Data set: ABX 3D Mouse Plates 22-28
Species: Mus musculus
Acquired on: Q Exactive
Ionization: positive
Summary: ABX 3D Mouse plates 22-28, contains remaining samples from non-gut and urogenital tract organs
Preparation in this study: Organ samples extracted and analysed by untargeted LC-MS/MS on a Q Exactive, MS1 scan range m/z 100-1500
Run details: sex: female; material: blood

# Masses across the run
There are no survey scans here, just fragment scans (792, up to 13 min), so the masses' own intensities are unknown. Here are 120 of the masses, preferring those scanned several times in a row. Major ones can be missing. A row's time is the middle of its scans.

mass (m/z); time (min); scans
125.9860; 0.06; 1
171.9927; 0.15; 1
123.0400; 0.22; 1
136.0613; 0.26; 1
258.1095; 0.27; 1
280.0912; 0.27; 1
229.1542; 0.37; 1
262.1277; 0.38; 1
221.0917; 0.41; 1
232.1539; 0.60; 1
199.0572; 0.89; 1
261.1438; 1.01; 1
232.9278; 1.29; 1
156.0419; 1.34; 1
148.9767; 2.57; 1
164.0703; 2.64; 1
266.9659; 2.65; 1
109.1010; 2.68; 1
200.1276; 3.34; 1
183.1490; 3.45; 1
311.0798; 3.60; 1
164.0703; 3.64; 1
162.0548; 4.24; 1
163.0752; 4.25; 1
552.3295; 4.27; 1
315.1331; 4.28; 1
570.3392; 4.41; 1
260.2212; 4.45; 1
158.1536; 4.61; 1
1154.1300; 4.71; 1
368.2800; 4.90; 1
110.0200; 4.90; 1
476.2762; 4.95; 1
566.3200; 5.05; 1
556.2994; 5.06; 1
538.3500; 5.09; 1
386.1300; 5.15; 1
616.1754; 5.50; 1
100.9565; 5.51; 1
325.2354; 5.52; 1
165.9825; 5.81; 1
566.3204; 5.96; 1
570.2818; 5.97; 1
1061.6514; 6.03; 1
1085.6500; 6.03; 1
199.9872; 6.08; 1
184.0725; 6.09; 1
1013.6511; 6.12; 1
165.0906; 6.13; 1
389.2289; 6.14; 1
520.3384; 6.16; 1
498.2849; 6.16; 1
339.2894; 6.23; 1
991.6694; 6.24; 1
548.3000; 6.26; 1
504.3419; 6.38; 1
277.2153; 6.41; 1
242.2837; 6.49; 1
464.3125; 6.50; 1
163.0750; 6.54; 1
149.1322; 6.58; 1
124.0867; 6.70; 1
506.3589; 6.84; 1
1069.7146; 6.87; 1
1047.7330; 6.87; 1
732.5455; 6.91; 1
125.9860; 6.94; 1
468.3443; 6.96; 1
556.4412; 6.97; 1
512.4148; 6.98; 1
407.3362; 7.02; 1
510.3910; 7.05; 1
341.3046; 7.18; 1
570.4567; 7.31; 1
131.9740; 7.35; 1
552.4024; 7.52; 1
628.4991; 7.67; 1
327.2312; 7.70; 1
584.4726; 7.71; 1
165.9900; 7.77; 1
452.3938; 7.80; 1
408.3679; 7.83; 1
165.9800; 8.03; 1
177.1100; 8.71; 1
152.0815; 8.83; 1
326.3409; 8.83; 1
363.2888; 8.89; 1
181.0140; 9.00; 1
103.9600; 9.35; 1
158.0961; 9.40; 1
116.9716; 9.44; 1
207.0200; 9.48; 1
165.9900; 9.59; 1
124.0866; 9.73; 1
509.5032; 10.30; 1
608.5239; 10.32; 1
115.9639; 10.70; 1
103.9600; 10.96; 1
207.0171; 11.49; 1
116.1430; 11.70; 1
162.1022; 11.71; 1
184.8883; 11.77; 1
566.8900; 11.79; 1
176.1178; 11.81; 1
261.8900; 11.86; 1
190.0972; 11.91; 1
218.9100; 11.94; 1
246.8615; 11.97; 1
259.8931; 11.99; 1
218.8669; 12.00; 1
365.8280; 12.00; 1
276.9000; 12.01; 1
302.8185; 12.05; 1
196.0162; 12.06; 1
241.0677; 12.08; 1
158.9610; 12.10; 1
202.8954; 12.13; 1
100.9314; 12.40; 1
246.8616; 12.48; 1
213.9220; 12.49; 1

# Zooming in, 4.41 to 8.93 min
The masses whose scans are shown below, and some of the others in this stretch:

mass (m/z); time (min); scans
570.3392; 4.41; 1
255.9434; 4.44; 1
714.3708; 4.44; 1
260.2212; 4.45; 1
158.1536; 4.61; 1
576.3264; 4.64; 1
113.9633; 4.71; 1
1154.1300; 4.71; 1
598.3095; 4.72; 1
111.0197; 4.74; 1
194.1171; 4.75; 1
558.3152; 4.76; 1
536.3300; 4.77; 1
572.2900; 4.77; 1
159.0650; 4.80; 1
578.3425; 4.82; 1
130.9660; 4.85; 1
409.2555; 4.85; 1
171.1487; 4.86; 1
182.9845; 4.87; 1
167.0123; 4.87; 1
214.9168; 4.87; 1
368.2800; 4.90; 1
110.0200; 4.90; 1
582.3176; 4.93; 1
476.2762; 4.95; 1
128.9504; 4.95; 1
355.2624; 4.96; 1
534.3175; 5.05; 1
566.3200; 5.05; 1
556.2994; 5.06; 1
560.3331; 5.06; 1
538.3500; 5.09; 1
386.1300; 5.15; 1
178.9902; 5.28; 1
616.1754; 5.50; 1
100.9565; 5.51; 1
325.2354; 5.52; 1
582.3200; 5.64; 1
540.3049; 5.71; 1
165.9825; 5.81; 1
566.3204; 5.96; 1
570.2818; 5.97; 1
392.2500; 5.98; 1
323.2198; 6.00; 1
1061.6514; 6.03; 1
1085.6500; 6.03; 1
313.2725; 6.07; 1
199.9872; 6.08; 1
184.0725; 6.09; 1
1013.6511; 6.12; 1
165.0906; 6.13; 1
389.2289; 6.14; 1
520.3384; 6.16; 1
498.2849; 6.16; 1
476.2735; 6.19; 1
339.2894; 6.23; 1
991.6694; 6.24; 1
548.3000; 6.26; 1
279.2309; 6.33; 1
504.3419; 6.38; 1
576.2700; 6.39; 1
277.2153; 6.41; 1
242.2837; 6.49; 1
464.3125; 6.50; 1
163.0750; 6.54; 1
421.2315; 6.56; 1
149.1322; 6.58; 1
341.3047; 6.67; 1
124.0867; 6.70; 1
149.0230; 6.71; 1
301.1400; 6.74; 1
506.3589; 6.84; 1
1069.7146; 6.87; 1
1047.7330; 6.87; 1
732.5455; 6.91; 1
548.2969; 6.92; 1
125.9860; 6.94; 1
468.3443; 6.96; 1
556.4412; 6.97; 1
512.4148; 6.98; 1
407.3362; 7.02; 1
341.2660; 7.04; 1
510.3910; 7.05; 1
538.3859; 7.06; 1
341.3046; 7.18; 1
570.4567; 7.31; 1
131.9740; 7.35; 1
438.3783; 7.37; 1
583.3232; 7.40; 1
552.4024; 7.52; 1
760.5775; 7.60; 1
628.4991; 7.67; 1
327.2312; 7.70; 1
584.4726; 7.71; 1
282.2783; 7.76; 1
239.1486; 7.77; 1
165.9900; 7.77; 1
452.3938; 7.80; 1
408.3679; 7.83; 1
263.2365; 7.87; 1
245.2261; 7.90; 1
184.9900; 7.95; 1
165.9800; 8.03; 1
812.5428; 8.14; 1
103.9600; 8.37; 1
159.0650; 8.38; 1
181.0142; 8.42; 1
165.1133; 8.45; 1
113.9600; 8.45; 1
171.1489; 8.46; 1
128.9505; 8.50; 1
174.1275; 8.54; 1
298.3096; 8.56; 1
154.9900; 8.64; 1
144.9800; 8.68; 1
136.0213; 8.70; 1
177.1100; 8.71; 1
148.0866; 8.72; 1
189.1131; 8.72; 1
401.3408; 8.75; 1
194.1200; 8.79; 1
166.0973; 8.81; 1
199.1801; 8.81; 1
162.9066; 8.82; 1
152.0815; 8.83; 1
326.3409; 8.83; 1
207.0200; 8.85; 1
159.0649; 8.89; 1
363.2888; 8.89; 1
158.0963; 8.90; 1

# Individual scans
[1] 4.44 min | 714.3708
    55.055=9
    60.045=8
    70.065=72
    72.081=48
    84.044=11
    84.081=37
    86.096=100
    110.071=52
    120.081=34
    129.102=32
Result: Low-mass fragments fit 129.102 C6H13N2O+, 120.081 C8H10N+, 110.071 C5H8N3+, 86.096 C5H12N+, 84.081 C5H10N+, 84.044 C4H6NO+, 72.081 C4H10N+, 70.065 C4H8N+, 60.045 C2H6NO+. Formula: undetermined. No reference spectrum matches.

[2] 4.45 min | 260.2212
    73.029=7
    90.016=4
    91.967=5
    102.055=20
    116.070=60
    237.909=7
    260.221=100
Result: Likely CCCCCCCCCCNC(C(=O)O)C(C)O or a close isomer (C14H29NO3, [M+H]+).
Peak assignments: m/z 73.029 C3H5O2+; m/z 102.055 C4H8NO2+; m/z 116.070 C5H10NO2+; m/z 260.221 C14H30NO3+ (precursor)
Chance of each structure for C14H29NO3 [M+H]+: CCCCCCCCCCNC(C(=O)O)C(C)O 42%; CCCCCCCCC(C)NC(C(=O)O)C(C)O 4%; none of these 54%

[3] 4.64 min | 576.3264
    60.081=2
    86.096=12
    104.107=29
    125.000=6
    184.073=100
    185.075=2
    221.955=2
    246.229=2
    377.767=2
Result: Ion C28H51NO9P+, likely [M+H]+ of C28H50NO9P; structure open. Class: Glycerophospholipids.
Peak assignments: m/z 86.096 C5H12N+; m/z 104.107 C5H14NO+; m/z 125.000 C2H6O4P+; m/z 184.073 C5H15NO4P+

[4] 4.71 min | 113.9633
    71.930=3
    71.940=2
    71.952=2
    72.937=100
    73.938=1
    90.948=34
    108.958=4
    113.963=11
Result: Likely inorganic or metal-containing ion.

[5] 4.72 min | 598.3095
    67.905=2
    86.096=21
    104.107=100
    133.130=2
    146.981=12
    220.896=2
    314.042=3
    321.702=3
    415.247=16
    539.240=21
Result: Appears at about the same time as scan 3, and the two masses fit one molecule, C28H50NO9P, as [M+H]+ there and [M+Na]+ here. That would make the ion C28H50NNaO9P+.
Peak assignments: m/z 86.096 C5H12N+; m/z 104.107 C5H14NO+; m/z 146.981 C2H5NaO4P+; m/z 415.247 C25H35O5+

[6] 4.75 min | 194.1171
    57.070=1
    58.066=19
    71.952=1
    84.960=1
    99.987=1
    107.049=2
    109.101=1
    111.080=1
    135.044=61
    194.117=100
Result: [M]+ of C11H16NO2; best candidate, uncertain: (4-carboxyphenyl)methyl-trimethylazanium, C[N+](C)(C)Cc1ccc(C(=O)O)cc1.
Peak assignments: m/z 58.066 C3H8N+; m/z 135.044 C8H7O2+; m/z 194.117 C11H16NO2+ (precursor)
Chance of each structure for C11H16NO2 [M]+: (4-carboxyphenyl)methyl-trimethylazanium, C[N+](C)(C)Cc1ccc(C(=O)O)cc1 57%; (3-carboxyphenyl)methyl-trimethylazanium, C[N+](C)(C)Cc1cccc(C(=O)O)c1 6%; none of these 37%

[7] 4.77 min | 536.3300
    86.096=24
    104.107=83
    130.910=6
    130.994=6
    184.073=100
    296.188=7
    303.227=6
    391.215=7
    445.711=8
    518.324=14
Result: Low-mass fragments fit 104.107 C5H14NO+, 86.096 C5H12N+. Formula: undetermined. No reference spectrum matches.

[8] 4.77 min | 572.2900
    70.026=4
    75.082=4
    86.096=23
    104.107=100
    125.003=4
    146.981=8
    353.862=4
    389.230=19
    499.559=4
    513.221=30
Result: Low-mass fragments fit 104.107 C5H14NO+, 86.096 C5H12N+. Formula: undetermined. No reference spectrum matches.

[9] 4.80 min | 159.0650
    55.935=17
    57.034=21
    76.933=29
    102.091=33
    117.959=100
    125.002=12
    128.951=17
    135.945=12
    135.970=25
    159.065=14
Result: Best ion formula, uncertain: C7H11O4+. A better scan would help confirm this. Much of the strong signal is not assigned to this ion.

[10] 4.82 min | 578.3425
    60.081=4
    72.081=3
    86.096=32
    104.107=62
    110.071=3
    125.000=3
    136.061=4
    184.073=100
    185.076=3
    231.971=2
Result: Probably PC 20:2;O, C28H52NO9P, as [M+H]+.
Peak assignments: m/z 86.096 C5H12N+; m/z 104.107 C5H14NO+; m/z 184.073 C5H15NO4P+

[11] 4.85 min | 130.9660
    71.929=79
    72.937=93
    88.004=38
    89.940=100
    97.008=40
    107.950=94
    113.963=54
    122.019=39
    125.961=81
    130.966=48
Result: Reads as iron adduct ion (FeC2H5NO2+).

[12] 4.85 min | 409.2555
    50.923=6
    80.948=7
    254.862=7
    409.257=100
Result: Best ion formula, uncertain: C21H38NaO6+. Another ion of the same compound would help confirm this.

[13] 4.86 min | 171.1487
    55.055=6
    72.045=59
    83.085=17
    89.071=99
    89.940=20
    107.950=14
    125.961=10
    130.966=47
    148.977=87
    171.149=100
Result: [M+H]+ of C9H18N2O; best candidate, uncertain: 3-Cyclohexyl-1,1-dimethylurea, CN(C)C(=O)NC1CCCCC1.

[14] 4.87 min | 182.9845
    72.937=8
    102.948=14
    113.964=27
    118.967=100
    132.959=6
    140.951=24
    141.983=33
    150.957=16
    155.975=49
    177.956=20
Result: Likely inorganic or metal-containing ion.

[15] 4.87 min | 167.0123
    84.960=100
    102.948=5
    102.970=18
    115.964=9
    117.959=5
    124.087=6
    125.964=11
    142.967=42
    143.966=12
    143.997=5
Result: Likely inorganic or metal-containing ion.

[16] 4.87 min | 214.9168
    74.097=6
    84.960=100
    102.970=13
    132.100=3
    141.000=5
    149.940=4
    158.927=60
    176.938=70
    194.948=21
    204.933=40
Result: Likely inorganic or metal-containing ion.

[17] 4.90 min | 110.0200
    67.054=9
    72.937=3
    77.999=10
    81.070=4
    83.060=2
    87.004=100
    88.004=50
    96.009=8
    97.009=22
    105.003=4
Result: Likely inorganic or metal-containing ion.

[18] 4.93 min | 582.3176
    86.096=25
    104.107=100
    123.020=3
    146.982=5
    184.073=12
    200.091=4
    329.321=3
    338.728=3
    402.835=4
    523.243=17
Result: Probably PC 20:3, C28H50NO8P, as [M+Na]+.
Peak assignments: m/z 86.096 C5H12N+; m/z 104.107 C5H14NO+; m/z 146.982 C2H5NaO4P+; m/z 523.243 C25H41NaO8P+

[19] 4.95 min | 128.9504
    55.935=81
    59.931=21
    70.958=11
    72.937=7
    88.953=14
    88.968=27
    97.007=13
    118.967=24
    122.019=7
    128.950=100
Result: Likely inorganic or metal-containing ion.

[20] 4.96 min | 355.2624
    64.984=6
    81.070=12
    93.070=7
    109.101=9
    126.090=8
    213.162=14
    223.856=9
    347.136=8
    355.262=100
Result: Best ion formula, uncertain: C24H35O2+.
Peak assignments: m/z 81.070 C6H9+; m/z 93.070 C7H9+; m/z 109.101 C8H13+; m/z 213.162 C16H21+; m/z 355.262 C24H35O2+ (precursor)
Chance of each structure: Bufadienolide, CC12CCCCC1CCC1C2CCC2(C)C(c3ccc(=O)oc3)CCC12 as [M+H]+ 22%; antroquinonol, COC1=C(OC)C(O)C(CC=C(C)CCC=C(C)CCC=C(C)C)C(C)C1=O as [M+H-2H2O]+ 9%; none of these 69%

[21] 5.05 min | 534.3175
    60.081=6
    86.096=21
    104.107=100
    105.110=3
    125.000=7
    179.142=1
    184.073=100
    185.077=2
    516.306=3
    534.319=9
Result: Probably PC 18:2, C26H48NO8P, as [M+H]+.
Peak assignments: m/z 60.081 C3H10N+; m/z 86.096 C5H12N+; m/z 104.107 C5H14NO+; m/z 125.000 C2H6O4P+; m/z 184.073 C5H15NO4P+; m/z 534.319 C26H49NO8P+ (precursor)

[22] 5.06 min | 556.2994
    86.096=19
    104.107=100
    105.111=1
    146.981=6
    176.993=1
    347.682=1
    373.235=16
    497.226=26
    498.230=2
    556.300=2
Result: Appears at about the same time as scan 21, and together they fit one molecule, C26H48NO8P, as [M+H]+ there and [M+Na]+ here. That would make the ion C26H48NNaO8P+.
Peak assignments: m/z 86.096 C5H12N+; m/z 104.107 C5H14NO+; m/z 146.981 C2H5NaO4P+; m/z 497.226 C23H39NaO8P+; m/z 556.300 C26H48NNaO8P+ (precursor)
Chance of each structure for C26H48NO8P [M+Na]+: CCCCCc1oc(CCCCCCC(=O)OCC(O)COP(=O)([O-])OCC[N+](C)(C)C)c(C)c1C (in silico) 12%; CCCCCc1oc(CCCCCCC(=O)OC(CO)COP(=O)([O-])OCC[N+](C)(C)C)c(C)c1C (in silico) 5%; none of these 83%

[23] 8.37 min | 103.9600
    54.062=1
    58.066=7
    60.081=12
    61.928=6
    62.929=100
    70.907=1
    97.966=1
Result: Likely inorganic or metal-containing ion. A better scan would help confirm this.

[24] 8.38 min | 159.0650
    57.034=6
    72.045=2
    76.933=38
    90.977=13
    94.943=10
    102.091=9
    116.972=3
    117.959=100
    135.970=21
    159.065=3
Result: Likely inorganic or metal-containing ion.

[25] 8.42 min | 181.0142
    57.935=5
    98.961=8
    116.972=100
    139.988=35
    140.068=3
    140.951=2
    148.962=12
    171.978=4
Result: Likely inorganic or metal-containing ion.

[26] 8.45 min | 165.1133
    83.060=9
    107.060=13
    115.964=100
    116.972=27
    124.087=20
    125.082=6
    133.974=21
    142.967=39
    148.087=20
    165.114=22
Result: Ion formula C8H13N4+; adduct and structure open. A better scan would help confirm this. Much of the strong signal is not assigned to this ion.

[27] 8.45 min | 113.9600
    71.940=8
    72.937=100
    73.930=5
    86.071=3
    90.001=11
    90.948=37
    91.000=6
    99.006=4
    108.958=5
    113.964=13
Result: Likely inorganic or metal-containing ion.

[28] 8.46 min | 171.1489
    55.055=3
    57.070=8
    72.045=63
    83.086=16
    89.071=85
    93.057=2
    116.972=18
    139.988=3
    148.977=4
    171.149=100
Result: [M+H]+ of C9H18N2O; best candidate, uncertain: 3-Cyclohexyl-1,1-dimethylurea, CN(C)C(=O)NC1CCCCC1.
Peak assignments: m/z 57.070 C4H9+; m/z 72.045 C3H6NO+; m/z 83.086 C6H11+; m/z 89.071 C3H9N2O+; m/z 171.149 C9H19N2O+ (precursor)
Chance of each structure for C9H18N2O [M+H]+: 3-Cyclohexyl-1,1-dimethylurea, CN(C)C(=O)NC1CCCCC1 58%; none of these 42%

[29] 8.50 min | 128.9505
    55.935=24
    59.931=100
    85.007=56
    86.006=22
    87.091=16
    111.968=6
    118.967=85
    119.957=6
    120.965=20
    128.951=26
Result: Likely inorganic or metal-containing ion.

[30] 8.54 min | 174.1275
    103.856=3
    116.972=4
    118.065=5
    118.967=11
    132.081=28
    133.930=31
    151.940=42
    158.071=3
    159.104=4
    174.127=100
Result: Ion formula C12H16N+; adduct and structure open. A better scan would help confirm this.

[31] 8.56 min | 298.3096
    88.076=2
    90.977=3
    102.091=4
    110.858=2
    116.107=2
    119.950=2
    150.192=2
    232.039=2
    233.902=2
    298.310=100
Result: Ion C19H40NO+, likely [M+H]+ of C19H39NO; structure open.

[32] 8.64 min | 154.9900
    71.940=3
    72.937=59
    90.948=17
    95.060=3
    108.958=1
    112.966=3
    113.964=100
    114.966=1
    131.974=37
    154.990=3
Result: Likely inorganic or metal-containing ion.

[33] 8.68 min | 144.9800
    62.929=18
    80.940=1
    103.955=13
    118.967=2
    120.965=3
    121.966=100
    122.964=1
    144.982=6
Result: Likely inorganic or metal-containing ion. A better scan would help confirm this.

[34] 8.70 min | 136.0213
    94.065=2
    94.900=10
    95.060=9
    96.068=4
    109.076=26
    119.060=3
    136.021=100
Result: Formula: undetermined. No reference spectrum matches.

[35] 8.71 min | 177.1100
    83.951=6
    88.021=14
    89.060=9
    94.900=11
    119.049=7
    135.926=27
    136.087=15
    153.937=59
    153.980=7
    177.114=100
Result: Formula: undetermined. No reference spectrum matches.

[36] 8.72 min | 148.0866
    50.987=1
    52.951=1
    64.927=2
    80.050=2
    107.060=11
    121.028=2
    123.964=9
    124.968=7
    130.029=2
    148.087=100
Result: Best ion formula, uncertain: C8H10N3+.

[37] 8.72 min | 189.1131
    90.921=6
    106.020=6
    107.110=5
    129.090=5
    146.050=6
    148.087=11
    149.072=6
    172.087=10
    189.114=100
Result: Best ion formula, uncertain: C10H13N4+.

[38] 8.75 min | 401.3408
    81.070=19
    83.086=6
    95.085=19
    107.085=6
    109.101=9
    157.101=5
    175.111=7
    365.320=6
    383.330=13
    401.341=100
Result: Likely 7-Oxocholesterol, CC(C)CCCC(C)C1CCC2C3C(=O)C=C4CC(O)CCC4(C)C3CCC12C or a close isomer (C27H44O2, [M+H]+). Class: Steroids and steroid derivatives.
Peak assignments: m/z 81.070 C6H9+; m/z 83.086 C6H11+; m/z 95.085 C7H11+; m/z 107.085 C8H11+; m/z 109.101 C8H13+; m/z 157.101 C12H13+; m/z 175.111 C12H15O+; m/z 365.320 C27H41+; m/z 383.330 C27H43O+; m/z 401.341 C27H45O2+ (precursor)
Chance of each structure for C27H44O2 [M+H]+: 7-Oxocholesterol, CC(C)CCCC(C)C1CCC2C3C(=O)C=C4CC(O)CCC4(C)C3CCC12C 35%; CC(C)CCCC(C)C1CCC2C3C(=O)C4OC45CCCCC5(C)C3CCC12C 6%; CC(C)CCCC(C)C1CCC2C3C(C=O)=C4CC(O)CCC4(C)C3CCC12C 4%; CC(C)CCCC(C)C1CCC2C3C(=O)C=C4CCCC(O)C4(C)C3CCC12C 4%; CC(C)CCCC(C)C1CCC2C3=C(CCC21C)C1(C)CCC(O)CC1C(=O)C3 (in silico) 3%; none of these 48%

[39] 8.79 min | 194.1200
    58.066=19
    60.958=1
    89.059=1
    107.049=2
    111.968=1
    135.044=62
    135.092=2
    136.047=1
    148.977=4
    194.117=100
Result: Ion C11H16NO2+, likely [M+H]+ of C11H15NO2; structure open.
Peak assignments: m/z 58.066 C3H8N+; m/z 135.044 C8H7O2+; m/z 194.117 C11H16NO2+ (precursor)
Chance of each structure for C11H15NO2 [M+H]+: Butyl 4-aminobenzoate, CCCCOC(=O)c1ccc(N)cc1 36%; pentyl pyridine-4-carboxylate, CCCCCOC(=O)c1ccncc1 4%; none of these 60%

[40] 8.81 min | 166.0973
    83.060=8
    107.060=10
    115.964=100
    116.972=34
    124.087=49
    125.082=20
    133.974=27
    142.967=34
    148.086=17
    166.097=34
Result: Best ion formula, uncertain: C8H12N3O+. A better scan would help confirm this. Much of the strong signal is not assigned to this ion.

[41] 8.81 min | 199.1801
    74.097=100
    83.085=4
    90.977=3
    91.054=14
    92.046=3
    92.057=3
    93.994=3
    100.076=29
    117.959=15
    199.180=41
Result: Ion C11H23N2O+, likely [M+H]+ of C11H22N2O; structure open. Class: Organic carbonic acids and derivatives. A better scan would help confirm this.
Peak assignments: m/z 74.097 C4H12N+; m/z 91.054 C7H7+; m/z 100.076 C5H10NO+; m/z 199.180 C11H23N2O+ (precursor)
Chance of each structure for C11H22N2O [M+H]+: 3-cyclohexyl-1,1-diethylurea, CCN(CC)C(=O)NC1CCCCC1 31%; none of these 69%

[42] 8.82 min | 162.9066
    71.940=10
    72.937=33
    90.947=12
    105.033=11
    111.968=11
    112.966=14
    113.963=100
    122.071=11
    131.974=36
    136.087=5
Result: Likely inorganic or metal-containing ion.

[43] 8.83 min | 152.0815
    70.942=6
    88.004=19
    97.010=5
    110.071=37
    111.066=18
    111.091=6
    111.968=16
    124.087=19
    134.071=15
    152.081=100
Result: Ion formula C7H10N3O+; adduct and structure open. A better scan would help confirm this.
Peak assignments: m/z 110.071 C5H8N3+; m/z 124.087 C6H10N3+; m/z 134.071 C7H8N3+; m/z 152.081 C7H10N3O+ (precursor)

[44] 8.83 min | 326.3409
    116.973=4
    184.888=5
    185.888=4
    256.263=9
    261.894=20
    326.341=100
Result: Best ion formula, uncertain: C21H44NO+. A better scan would help confirm this.

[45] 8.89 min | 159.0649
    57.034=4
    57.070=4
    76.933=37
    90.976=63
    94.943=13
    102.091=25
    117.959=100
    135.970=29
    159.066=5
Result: Likely inorganic or metal-containing ion.

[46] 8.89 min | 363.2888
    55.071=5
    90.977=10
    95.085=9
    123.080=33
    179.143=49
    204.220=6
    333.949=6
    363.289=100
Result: Tentatively methyl 11-(3,4-dimethyl-5-pentylfuran-2-yl)undec-10-enoate, CCCCCc1oc(C=CCCCCCCCCC(=O)OC)c(C)c1C or a related isomer (C23H38O3, [M+H]+). A better scan would help confirm this.
Peak assignments: m/z 95.085 C7H11+; m/z 123.080 C8H11O+; m/z 179.143 C12H19O+; m/z 363.289 C23H39O3+ (precursor)

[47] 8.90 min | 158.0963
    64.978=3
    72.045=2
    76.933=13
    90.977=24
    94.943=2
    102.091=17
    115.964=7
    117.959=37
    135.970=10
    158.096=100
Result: Likely inorganic or metal-containing ion. A better scan would help confirm this.

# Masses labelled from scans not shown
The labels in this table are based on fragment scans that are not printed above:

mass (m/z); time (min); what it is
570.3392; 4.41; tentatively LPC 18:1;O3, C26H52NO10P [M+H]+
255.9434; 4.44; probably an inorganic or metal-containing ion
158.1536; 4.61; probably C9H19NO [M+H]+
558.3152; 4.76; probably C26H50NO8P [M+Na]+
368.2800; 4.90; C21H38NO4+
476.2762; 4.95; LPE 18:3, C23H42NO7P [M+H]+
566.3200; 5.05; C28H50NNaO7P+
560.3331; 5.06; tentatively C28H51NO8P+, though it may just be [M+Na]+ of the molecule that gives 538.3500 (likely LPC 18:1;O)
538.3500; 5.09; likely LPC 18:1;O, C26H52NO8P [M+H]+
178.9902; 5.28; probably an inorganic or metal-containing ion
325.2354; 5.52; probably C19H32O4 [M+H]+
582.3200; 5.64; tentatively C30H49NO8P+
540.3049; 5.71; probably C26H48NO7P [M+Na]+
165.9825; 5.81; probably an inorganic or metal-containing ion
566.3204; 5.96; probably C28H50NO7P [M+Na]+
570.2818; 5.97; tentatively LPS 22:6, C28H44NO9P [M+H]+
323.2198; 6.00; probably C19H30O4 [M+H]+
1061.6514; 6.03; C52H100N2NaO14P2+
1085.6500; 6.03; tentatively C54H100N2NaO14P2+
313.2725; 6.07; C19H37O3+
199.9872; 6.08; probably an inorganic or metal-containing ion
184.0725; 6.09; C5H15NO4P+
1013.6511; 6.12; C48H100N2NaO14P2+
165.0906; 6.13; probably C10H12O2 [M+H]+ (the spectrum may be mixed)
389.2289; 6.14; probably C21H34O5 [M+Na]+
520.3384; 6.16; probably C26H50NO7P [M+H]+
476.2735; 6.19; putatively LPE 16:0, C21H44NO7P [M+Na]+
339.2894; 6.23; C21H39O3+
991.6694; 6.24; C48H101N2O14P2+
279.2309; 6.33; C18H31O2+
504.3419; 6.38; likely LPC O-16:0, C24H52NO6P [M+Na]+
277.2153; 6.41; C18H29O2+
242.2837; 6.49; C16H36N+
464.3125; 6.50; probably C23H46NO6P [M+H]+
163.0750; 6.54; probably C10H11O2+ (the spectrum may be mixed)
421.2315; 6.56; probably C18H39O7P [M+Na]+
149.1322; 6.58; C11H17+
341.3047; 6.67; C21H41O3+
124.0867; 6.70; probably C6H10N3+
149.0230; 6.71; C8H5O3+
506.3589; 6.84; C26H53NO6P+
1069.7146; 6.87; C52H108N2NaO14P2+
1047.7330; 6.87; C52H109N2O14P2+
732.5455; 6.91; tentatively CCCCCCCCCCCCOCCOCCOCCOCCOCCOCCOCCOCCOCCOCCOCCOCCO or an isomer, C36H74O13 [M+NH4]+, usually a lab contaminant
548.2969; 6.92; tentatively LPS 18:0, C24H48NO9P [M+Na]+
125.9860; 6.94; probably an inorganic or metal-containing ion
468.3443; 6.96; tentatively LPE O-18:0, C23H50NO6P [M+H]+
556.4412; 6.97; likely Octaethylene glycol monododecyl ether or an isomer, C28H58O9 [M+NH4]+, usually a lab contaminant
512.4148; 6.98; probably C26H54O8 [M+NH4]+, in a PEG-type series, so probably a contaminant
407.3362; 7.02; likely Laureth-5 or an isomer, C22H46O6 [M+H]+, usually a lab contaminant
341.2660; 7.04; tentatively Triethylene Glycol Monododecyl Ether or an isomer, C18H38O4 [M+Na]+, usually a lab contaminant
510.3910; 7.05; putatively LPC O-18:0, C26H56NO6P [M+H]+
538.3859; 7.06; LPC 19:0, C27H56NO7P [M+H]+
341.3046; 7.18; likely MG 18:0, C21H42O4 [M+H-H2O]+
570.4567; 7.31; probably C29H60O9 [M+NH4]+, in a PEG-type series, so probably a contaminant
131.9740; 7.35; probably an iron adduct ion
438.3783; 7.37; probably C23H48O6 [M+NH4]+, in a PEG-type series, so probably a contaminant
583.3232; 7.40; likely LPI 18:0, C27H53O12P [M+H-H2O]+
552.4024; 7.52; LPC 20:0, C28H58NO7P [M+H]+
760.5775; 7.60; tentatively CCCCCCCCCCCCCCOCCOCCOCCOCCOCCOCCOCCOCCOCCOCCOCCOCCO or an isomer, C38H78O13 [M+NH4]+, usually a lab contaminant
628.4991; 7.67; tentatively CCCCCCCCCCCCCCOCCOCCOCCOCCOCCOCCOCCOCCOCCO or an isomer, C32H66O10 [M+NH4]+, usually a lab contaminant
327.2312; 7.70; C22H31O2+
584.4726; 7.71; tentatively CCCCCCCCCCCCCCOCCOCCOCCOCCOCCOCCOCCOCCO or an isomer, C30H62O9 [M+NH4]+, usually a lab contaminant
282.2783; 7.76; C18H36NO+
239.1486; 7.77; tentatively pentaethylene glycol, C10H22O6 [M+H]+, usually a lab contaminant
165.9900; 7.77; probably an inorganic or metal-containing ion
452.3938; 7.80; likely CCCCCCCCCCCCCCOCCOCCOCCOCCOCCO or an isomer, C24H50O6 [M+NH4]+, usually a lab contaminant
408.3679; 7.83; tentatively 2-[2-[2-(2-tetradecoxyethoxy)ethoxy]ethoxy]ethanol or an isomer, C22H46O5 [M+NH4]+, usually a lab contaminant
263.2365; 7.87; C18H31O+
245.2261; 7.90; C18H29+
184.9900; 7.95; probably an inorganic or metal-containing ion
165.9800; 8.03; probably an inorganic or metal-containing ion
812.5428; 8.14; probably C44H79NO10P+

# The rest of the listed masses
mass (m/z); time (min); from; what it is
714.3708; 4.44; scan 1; unknown
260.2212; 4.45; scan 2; likely CCCCCCCCCCNC(C(=O)O)C(C)O or an isomer, C14H29NO3 [M+H]+
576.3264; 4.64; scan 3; probably C28H50NO9P [M+H]+
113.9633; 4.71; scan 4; probably an inorganic or metal-containing ion
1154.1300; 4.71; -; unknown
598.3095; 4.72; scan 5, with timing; probably [M+Na]+ of the molecule that gives 576.3264 (C28H50NO9P)
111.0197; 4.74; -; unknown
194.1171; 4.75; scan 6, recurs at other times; tentatively (4-carboxyphenyl)methyl-trimethylazanium, C11H16NO2 [M]+, usually a lab contaminant (perhaps background, or a peak's tail)
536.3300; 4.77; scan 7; unknown
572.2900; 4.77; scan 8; unknown
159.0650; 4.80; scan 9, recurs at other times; tentatively C7H11O4+ (the spectrum may be mixed) (perhaps background, or a peak's tail)
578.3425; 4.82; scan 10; likely PC 20:2;O, C28H52NO9P [M+H]+
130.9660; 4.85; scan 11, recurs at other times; probably an iron adduct ion (perhaps background, or a peak's tail)
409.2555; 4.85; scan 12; tentatively C21H38NaO6+
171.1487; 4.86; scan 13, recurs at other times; tentatively 3-Cyclohexyl-1,1-dimethylurea, C9H18N2O [M+H]+ (perhaps background, or a peak's tail)
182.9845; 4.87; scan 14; probably an inorganic or metal-containing ion
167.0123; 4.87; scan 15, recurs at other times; probably an inorganic or metal-containing ion (perhaps background, or a peak's tail)
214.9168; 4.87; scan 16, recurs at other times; probably an inorganic or metal-containing ion (perhaps background, or a peak's tail)
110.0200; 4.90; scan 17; probably an inorganic or metal-containing ion
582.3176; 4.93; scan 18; likely PC 20:3, C28H50NO8P [M+Na]+
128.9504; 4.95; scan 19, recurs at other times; probably an inorganic or metal-containing ion (perhaps background, or a peak's tail)
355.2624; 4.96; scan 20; tentatively C24H35O2+
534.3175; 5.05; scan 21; likely PC 18:2, C26H48NO8P [M+H]+
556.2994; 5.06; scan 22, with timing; probably [M+Na]+ of the molecule that gives 534.3175 (likely PC 18:2)
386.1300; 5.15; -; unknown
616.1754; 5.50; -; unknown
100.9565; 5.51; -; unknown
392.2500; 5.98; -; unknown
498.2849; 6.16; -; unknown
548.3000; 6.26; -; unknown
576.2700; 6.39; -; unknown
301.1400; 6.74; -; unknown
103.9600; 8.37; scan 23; probably an inorganic or metal-containing ion
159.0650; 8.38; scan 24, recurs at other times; probably an inorganic or metal-containing ion (perhaps background, or a peak's tail)
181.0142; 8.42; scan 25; probably an inorganic or metal-containing ion
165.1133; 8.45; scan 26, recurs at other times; probably C8H13N4+ (the spectrum may be mixed) (perhaps background, or a peak's tail)
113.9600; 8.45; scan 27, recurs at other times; probably an inorganic or metal-containing ion (perhaps background, or a peak's tail)
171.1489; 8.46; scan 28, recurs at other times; tentatively 3-Cyclohexyl-1,1-dimethylurea, C9H18N2O [M+H]+ (perhaps background, or a peak's tail)
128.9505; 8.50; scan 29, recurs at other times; probably an inorganic or metal-containing ion (perhaps background, or a peak's tail)
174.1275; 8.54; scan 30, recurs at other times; probably C12H16N+ (perhaps background, or a peak's tail)
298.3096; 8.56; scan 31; probably C19H39NO [M+H]+
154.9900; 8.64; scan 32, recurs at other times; probably an inorganic or metal-containing ion (perhaps background, or a peak's tail)
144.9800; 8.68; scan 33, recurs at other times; probably an inorganic or metal-containing ion (perhaps background, or a peak's tail)
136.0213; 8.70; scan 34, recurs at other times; unknown (perhaps background, or a peak's tail)
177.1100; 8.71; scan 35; unknown
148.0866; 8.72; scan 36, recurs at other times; tentatively C8H10N3+ (perhaps background, or a peak's tail)
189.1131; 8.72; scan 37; tentatively C10H13N4+
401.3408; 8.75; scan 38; likely 7-Oxocholesterol or an isomer, C27H44O2 [M+H]+
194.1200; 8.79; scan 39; probably C11H15NO2 [M+H]+
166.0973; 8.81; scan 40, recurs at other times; tentatively C8H12N3O+ (the spectrum may be mixed) (perhaps background, or a peak's tail)
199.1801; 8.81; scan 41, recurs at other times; probably C11H22N2O [M+H]+ (perhaps background, or a peak's tail)
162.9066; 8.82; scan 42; probably an inorganic or metal-containing ion
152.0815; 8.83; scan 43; probably C7H10N3O+
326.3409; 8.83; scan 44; tentatively C21H44NO+
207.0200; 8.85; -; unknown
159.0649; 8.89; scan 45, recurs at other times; probably an inorganic or metal-containing ion (perhaps background, or a peak's tail)
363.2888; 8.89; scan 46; tentatively methyl 11-(3,4-dimethyl-5-pentylfuran-2-yl)undec-10-enoate or an isomer, C23H38O3 [M+H]+
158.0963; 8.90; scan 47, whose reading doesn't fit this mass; unknown

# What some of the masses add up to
- At 4.64 min, 2 masses probably come from one molecule, C28H50NO9P: 576.3264 [M+H]+ and 598.3095 [M+Na]+.
- At 5.05 min, 2 masses probably come from one molecule, likely PC 18:2 (C26H48NO8P): 534.3175 [M+H]+ and 556.2994 [M+Na]+.